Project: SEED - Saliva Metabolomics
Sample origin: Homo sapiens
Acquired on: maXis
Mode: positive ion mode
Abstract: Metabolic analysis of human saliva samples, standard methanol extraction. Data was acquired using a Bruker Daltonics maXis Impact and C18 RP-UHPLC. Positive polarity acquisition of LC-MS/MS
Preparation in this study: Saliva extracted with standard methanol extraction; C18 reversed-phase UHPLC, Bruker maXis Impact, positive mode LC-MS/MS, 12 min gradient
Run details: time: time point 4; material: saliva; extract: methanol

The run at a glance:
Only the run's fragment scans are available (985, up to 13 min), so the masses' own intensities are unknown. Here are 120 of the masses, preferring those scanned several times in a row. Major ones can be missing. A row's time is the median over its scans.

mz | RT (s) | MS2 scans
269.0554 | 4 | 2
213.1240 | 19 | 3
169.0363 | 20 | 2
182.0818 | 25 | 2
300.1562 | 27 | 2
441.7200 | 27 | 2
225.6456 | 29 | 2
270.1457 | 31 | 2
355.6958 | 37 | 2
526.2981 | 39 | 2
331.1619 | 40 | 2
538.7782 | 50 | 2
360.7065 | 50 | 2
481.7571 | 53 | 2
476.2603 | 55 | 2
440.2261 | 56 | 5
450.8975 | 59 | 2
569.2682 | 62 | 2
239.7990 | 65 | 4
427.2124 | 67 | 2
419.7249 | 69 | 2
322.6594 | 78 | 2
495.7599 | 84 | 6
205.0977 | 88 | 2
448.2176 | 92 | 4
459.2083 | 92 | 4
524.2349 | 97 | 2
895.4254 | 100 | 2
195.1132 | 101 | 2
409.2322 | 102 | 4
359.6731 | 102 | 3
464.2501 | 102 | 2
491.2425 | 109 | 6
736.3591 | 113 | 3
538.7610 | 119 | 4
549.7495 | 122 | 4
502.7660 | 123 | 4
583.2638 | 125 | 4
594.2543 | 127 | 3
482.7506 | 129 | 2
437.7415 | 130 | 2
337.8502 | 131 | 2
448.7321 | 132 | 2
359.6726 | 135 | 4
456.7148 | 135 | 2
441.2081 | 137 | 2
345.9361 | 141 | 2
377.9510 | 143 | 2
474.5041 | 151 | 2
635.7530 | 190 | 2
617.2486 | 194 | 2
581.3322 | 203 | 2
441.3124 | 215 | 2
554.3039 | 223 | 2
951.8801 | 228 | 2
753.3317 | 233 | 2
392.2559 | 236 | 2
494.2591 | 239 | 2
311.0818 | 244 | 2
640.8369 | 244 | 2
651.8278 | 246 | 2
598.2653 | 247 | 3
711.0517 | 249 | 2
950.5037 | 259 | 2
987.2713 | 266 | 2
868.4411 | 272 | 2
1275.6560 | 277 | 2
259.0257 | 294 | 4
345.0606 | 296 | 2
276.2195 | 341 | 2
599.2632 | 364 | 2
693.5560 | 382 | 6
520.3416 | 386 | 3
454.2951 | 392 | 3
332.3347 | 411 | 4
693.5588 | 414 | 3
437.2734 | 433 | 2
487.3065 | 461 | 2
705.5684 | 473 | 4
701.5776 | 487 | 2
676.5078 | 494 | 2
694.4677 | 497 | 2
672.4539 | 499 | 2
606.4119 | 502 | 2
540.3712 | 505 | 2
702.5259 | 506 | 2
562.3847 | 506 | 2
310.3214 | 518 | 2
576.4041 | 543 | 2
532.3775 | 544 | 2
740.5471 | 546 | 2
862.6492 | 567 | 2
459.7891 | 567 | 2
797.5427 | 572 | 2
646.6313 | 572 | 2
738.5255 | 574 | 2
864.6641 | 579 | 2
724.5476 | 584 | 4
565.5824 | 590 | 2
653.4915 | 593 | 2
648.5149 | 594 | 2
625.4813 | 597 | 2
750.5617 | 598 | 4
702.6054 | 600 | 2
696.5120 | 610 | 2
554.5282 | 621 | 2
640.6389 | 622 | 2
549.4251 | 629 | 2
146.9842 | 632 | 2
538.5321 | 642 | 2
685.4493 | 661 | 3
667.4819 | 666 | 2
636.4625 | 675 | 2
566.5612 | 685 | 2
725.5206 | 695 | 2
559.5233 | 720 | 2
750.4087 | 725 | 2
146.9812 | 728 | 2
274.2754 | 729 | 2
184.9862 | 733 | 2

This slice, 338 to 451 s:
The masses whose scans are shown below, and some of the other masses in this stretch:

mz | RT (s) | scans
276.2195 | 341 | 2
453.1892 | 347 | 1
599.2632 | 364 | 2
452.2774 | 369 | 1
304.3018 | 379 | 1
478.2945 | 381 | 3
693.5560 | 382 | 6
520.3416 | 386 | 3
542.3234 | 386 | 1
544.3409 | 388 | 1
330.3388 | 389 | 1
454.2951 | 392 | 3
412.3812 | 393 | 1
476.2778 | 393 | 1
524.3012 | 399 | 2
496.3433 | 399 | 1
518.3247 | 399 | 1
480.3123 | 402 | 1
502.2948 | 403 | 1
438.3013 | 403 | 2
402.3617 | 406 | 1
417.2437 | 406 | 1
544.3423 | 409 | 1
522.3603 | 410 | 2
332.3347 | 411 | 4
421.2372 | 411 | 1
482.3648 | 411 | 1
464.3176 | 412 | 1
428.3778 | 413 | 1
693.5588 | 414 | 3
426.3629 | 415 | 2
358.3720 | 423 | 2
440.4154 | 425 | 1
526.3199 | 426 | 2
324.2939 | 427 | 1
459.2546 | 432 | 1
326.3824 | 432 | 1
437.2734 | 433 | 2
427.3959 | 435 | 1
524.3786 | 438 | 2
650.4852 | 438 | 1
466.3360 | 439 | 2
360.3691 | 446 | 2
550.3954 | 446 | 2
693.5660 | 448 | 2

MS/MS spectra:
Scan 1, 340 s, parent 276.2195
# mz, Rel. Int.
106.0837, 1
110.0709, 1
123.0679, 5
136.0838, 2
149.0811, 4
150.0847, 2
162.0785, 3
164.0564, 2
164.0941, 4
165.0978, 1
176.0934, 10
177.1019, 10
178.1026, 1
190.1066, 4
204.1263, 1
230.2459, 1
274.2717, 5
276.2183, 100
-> [M+H]+ of C15H25N5; best candidate, uncertain: Ametoctradin, CCCCCCCCc1c(CC)nc2ncnn2c1N. (p = 0.56). Likely class: Diazines.
Chance of each structure for C15H25N5 [M+H]+:
- Ametoctradin, CCCCCCCCc1c(CC)nc2ncnn2c1N 56%
- CCCCCCCCc1c(C)nc2nc(C)nn2c1N 3%
- something else 41%
Assigned peaks:
- 276.2183 = C15H26N5+ (precursor)
- 204.1263 = C10H14N5+ (loss of C5H12)
- 176.0934 = C8H10N5+
- 164.0941 = C7H10N5+
- 162.0785 = C7H8N5+
- 123.0679 = C5H7N4+
- 110.0709 = C5H8N3+

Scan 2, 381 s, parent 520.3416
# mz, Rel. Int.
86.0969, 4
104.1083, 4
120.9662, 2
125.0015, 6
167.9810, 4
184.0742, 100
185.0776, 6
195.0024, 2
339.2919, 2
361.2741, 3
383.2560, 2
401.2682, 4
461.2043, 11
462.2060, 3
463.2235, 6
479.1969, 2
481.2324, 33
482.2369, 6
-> LPC 18:2, C26H50NO7P, [M+H]+; lysophosphatidylcholine by its class-specific fragments. Double-bond position and branching are not determined.
Assigned peaks:
- 184.0742 = C5H15NO4P+
- 125.0015 = C2H6O4P+

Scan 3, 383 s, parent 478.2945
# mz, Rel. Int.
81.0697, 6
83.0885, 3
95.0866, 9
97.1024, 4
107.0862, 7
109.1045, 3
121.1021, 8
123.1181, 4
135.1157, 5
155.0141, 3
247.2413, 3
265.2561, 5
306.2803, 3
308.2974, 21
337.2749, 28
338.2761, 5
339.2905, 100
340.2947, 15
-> [M+H]+ of LPE 18:2, C23H44NO7P. (p = 0.93).
Assigned peaks:
- 339.2905 = C21H39O3+
- 337.2749 = C21H37O3+
- 308.2974 = C20H38NO+
- 265.2561 = C18H33O+
- 121.1021 = C9H13+
- 107.0862 = C8H11+
- 95.0866 = C7H11+
- 81.0697 = C6H9+

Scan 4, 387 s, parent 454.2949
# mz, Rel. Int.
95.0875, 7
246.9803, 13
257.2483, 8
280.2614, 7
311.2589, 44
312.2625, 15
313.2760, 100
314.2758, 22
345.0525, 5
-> Level 3: LPE 16:0 | C21H44NO7P | [M+H]+. The spectrum gives chain length, not branching or attachment site.
Assigned peaks:
- 313.2760 = C19H37O3+
- 311.2589 = C19H35O3+
- 257.2483 = C16H33O2+
- 95.0875 = C7H11+

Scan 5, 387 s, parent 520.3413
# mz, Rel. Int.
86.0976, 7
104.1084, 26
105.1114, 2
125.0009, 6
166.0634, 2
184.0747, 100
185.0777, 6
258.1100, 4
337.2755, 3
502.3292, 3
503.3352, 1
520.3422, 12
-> Fragments are those of a lysophosphatidylcholine. Mass fits LPC 18:2, C26H50NO7P, as [M+H]+.
Assigned peaks:
- 520.3422 = C26H51NO7P+ (precursor)
- 258.1100 = C8H21NO6P+
- 184.0747 = C5H15NO4P+
- 125.0009 = C2H6O4P+
- 104.1084 = C5H14NO+
- 86.0976 = C5H12N+

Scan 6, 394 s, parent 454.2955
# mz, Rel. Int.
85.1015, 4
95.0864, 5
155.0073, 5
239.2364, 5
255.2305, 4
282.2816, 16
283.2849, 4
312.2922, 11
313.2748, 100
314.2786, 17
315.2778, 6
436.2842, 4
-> lysophosphatidylethanolamine; LPE 16:0; C21H44NO7P; [M+H]+.
Assigned peaks:
- 313.2748 = C19H37O3+
- 312.2922 = C19H38NO2+
- 282.2816 = C18H36NO+
- 239.2364 = C16H31O+
- 95.0864 = C7H11+

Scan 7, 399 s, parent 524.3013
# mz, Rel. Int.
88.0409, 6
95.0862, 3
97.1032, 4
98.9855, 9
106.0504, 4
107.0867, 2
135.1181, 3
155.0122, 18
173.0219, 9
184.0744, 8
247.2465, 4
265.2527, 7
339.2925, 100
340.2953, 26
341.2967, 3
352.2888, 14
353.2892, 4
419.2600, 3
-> Tentative: LPS 18:1 (C24H46NO9P, [M+H]+).
Assigned peaks:
- 419.2600 = C21H40O6P+
- 339.2925 = C21H39O3+
- 265.2527 = C18H33O+
- 173.0219 = C3H10O6P+
- 155.0122 = C3H8O5P+
- 106.0504 = C3H8NO3+
- 98.9855 = H4O4P+
- 88.0409 = C3H6NO2+

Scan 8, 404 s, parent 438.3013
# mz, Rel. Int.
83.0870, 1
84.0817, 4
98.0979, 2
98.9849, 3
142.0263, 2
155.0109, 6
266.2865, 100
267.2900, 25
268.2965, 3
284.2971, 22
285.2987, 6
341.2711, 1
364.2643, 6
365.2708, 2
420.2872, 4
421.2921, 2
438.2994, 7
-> [M+H]+ of LPE O-16:1, C21H44NO6P; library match, given at the level the spectrum supports.
Assigned peaks:
- 438.2994 = C21H45NO6P+ (precursor)
- 420.2872 = C21H43NO5P+ (loss of H2O)
- 284.2971 = C18H38NO+
- 266.2865 = C18H36N+
- 155.0109 = C3H8O5P+
- 142.0263 = C2H9NO4P+
- 98.9849 = H4O4P+
- 98.0979 = C6H12N+
- 84.0817 = C5H10N+
- 83.0870 = C6H11+

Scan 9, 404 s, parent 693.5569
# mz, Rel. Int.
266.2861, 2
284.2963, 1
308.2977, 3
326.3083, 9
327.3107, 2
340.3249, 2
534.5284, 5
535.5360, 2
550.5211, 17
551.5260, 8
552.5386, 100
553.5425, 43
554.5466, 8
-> [M+H]+ of PE-Cer 35:0;O3, C37H77N2O7P. (p = 0.91).
Assigned peaks:
- 552.5386 = C35H70NO3+
- 550.5211 = C35H68NO3+
- 534.5284 = C35H68NO2+
- 326.3083 = C20H40NO2+

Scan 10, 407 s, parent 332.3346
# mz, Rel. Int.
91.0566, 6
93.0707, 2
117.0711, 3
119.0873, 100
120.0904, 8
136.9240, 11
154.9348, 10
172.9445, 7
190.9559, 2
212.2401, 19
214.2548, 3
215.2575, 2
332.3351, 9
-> [M]+ of C23H42N; probably dodecyl-[(4-ethylphenyl)methyl]-dimethylazanium, CCCCCCCCCCCC[N+](C)(C)Cc1ccc(CC)cc1 or a near isomer. (p = 0.71).
Assigned peaks:
- 332.3351 = C23H42N+ (precursor)
- 212.2401 = C14H30N+
- 119.0873 = C9H11+

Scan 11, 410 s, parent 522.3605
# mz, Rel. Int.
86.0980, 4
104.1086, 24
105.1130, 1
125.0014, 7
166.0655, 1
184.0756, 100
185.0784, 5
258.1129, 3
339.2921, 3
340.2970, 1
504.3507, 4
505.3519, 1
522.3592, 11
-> [M+H]+ of LPC 18:1, C26H52NO7P (rule-based lipid annotation). Double-bond position and branching are not determined.
Assigned peaks:
- 522.3592 = C26H53NO7P+ (precursor)
- 504.3507 = C26H51NO6P+ (loss of H2O)
- 125.0014 = C2H6O4P+
- 104.1086 = C5H14NO+
- 86.0980 = C5H12N+

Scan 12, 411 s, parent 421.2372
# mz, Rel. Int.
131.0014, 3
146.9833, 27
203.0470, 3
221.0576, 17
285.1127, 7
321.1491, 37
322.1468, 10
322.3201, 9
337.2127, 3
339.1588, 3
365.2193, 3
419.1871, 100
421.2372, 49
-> Ion formula C18H39NaO7P+; adduct and structure open. Much of the strong signal is not assigned to this ion.

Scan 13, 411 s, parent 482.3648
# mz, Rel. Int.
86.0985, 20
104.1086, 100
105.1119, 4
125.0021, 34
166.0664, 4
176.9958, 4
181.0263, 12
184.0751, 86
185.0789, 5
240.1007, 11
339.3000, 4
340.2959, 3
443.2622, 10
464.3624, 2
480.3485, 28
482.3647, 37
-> Probably LPC O-16:0, C24H52NO6P, as [M+H]+. (p = 0.75).
Assigned peaks:
- 482.3647 = C24H53NO6P+ (precursor)
- 240.1007 = C8H19NO5P+
- 184.0751 = C5H15NO4P+
- 181.0263 = C5H10O5P+
- 104.1086 = C5H14NO+

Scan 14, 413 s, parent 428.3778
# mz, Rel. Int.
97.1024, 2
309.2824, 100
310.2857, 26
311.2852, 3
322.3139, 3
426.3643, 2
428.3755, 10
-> Tentatively CCCCCCCCC=CCCCCCCCC(=O)OCC[N+](C)(CCO)CCO or a related isomer (C25H50NO4, [M]+). (p = 0.59).
Assigned peaks:
- 428.3755 = C25H50NO4+ (precursor)
- 309.2824 = C20H37O2+

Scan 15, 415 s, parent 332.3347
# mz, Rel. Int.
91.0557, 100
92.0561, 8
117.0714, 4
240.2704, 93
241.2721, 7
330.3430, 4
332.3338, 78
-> [M]+ of C23H42N: Benzyl-dimethyl-tetradecylammonium, CCCCCCCCCCCCCC[N+](C)(C)Cc1ccccc1, or an isomer much like it. (p = 0.96). Likely class: Benzene and substituted derivatives.
Assigned peaks:
- 332.3338 = C23H42N+ (precursor)
- 240.2704 = C16H34N+ (loss of C7H8)
- 117.0714 = C9H9+
- 91.0557 = C7H7+

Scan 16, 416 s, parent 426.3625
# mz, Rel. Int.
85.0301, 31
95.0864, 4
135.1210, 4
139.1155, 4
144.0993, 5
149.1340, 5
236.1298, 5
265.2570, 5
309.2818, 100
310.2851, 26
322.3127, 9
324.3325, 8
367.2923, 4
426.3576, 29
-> Best ion formula, uncertain: C25H48NO4+. (p = 0.77).
Assigned peaks:
- 426.3576 = C25H48NO4+ (precursor)
- 322.3127 = C21H40NO+
- 309.2818 = C20H37O2+
- 149.1340 = C11H17+
- 95.0864 = C7H11+
- 85.0301 = C4H5O2+

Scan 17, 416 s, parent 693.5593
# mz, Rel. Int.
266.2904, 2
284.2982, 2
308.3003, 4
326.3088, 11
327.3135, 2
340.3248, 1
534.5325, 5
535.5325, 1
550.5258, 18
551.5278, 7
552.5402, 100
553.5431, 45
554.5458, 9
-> A weak lead: PE-Cer 35:0;O3, C37H77N2O7P, [M+H]+. (p = 0.98).
Assigned peaks:
- 552.5402 = C35H70NO3+
- 550.5258 = C35H68NO3+
- 326.3088 = C20H40NO2+

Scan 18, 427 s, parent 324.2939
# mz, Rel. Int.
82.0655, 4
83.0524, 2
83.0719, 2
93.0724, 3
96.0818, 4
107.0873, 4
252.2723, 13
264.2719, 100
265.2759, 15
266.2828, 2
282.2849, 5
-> A weak lead: Cer 20:1;O2, C20H39NO3, [M+H-H2O]+. This scan alone may not settle the call. (p = 0.61).
Assigned peaks:
- 264.2719 = C18H34N+ (loss of C2H4O2)
- 107.0873 = C8H11+
- 96.0818 = C6H10N+
- 82.0655 = C5H8N+

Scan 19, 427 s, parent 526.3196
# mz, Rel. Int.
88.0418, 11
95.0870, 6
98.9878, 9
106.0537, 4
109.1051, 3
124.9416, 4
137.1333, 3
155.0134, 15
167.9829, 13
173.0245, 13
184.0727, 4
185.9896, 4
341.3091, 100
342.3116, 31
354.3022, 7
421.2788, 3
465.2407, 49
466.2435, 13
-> Ion formula C24H49NO9P+; adduct and structure open. (p = 0.98).
Assigned peaks:
- 354.3022 = C21H40NO3+
- 341.3091 = C21H41O3+
- 95.0870 = C7H11+

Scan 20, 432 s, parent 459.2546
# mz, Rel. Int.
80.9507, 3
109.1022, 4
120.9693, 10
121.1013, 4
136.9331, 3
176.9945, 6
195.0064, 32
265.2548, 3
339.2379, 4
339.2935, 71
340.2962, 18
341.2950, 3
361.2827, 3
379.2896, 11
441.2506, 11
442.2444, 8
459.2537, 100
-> Best ion formula, uncertain: C21H41NaO7P+. This scan alone may not settle the call.

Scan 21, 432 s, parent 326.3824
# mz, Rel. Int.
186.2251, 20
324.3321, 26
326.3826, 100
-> Best ion formula, uncertain: C22H48N+. This scan alone may not settle the call.

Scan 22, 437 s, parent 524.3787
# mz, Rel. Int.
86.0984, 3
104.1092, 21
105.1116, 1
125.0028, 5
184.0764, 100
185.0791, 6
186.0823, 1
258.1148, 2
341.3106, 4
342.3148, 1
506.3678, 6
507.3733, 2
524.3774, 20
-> Ion formula C26H55NO7P+; adduct and structure open. This scan alone may not settle the call. (p = 0.92).
Assigned peaks:
- 524.3774 = C26H55NO7P+ (precursor)
- 506.3678 = C26H53NO6P+ (loss of H2O)
- 184.0764 = C12H10NO+

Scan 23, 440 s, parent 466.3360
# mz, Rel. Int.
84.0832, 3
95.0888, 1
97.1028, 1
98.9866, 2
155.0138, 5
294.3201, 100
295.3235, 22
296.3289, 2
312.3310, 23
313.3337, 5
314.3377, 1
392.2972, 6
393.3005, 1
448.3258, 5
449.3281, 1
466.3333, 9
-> Best ion formula, uncertain: C23H49NO6P+. This scan alone may not settle the call.

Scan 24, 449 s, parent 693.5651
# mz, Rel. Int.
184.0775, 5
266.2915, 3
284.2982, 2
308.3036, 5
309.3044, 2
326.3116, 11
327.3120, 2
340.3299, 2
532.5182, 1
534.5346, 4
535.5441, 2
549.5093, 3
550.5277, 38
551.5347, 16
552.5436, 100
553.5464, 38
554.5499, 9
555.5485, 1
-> Likely inorganic or metal-containing ion. (p = 0.80)

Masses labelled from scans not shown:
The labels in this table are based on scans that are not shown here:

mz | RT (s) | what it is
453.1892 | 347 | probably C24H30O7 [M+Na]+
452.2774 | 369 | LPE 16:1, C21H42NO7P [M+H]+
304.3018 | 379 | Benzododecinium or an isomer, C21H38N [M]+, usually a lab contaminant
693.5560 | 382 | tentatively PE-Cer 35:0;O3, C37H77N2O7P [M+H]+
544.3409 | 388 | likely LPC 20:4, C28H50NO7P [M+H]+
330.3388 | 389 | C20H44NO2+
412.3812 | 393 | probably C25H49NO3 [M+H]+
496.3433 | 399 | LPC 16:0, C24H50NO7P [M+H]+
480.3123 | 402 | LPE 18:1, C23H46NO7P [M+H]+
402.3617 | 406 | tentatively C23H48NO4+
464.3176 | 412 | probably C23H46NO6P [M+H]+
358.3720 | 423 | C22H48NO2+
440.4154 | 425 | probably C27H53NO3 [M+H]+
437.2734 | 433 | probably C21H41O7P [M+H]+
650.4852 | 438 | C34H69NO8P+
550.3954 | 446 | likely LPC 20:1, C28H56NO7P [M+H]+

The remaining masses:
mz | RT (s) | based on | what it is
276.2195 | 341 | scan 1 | tentatively Ametoctradin, C15H25N5 [M+H]+
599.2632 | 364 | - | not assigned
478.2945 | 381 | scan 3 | LPE 18:2, C23H44NO7P [M+H]+
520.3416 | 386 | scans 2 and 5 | LPC 18:2, C26H50NO7P [M+H]+
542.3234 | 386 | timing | probably [M+Na]+ of the molecule that gives 520.3416 (LPC 18:2)
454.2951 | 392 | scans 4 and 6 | LPE 16:0, C21H44NO7P [M+H]+
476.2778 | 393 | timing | probably [M+Na]+ of the molecule that gives 454.2951 (LPE 16:0)
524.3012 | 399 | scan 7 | tentatively LPS 18:1 or an isomer, C24H46NO9P [M+H]+
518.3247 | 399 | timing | probably [M+Na]+ of the molecule that gives 496.3433 (LPC 16:0)
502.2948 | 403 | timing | probably [M+Na]+ of the molecule that gives 480.3123 (LPE 18:1)
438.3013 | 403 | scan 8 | putatively LPE O-16:1, C21H44NO6P [M+H]+
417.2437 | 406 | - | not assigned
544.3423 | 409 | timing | probably [M+Na]+ of the molecule that gives 522.3603 (LPC 18:1)
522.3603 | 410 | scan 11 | LPC 18:1, C26H52NO7P [M+H]+
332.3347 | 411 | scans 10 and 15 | likely dodecyl-[(4-ethylphenyl)methyl]-dimethylazanium or an isomer, C23H42N [M]+, usually a lab contaminant
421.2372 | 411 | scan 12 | probably C18H39NaO7P+ (the spectrum may be mixed)
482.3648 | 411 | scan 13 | likely LPC O-16:0, C24H52NO6P [M+H]+
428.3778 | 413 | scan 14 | tentatively CCCCCCCCC=CCCCCCCCC(=O)OCC[N+](C)(CCO)CCO or an isomer, C25H50NO4 [M]+, usually a lab contaminant
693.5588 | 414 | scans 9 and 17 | PE-Cer 35:0;O3, C37H77N2O7P [M+H]+
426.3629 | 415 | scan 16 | tentatively C25H48NO4+
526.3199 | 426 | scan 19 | C24H49NO9P+
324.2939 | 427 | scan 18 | tentatively Cer 20:1;O2, C20H39NO3 [M+H-H2O]+
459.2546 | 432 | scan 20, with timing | probably [M+Na]+ of the molecule that gives 437.2734 (C21H41O7P)
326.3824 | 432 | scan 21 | tentatively C22H48N+
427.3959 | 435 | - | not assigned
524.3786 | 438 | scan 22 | probably C26H55NO7P+
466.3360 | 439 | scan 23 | tentatively C23H49NO6P+
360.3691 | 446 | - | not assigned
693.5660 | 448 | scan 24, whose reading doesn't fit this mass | not assigned

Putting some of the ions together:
- At 386 s, 2 masses probably come from one molecule, LPC 18:2 (C26H50NO7P): 520.3416 [M+H]+ and 542.3234 [M+Na]+.
- At 392 s, 2 masses probably come from one molecule, LPE 16:0 (C21H44NO7P): 454.2951 [M+H]+ and 476.2778 [M+Na]+.
- At 399 s, 2 masses probably come from one molecule, LPC 16:0 (C24H50NO7P): 496.3433 [M+H]+ and 518.3247 [M+Na]+.
- At 402 s, 2 masses probably come from one molecule, LPE 18:1 (C23H46NO7P): 480.3123 [M+H]+ and 502.2948 [M+Na]+.
- At 410 s, 2 masses probably come from one molecule, LPC 18:1 (C26H52NO7P): 522.3603 [M+H]+ and 544.3423 [M+Na]+.
- At 433 s, 2 masses probably come from one molecule, C21H41O7P: 437.2734 [M+H]+ and 459.2546 [M+Na]+.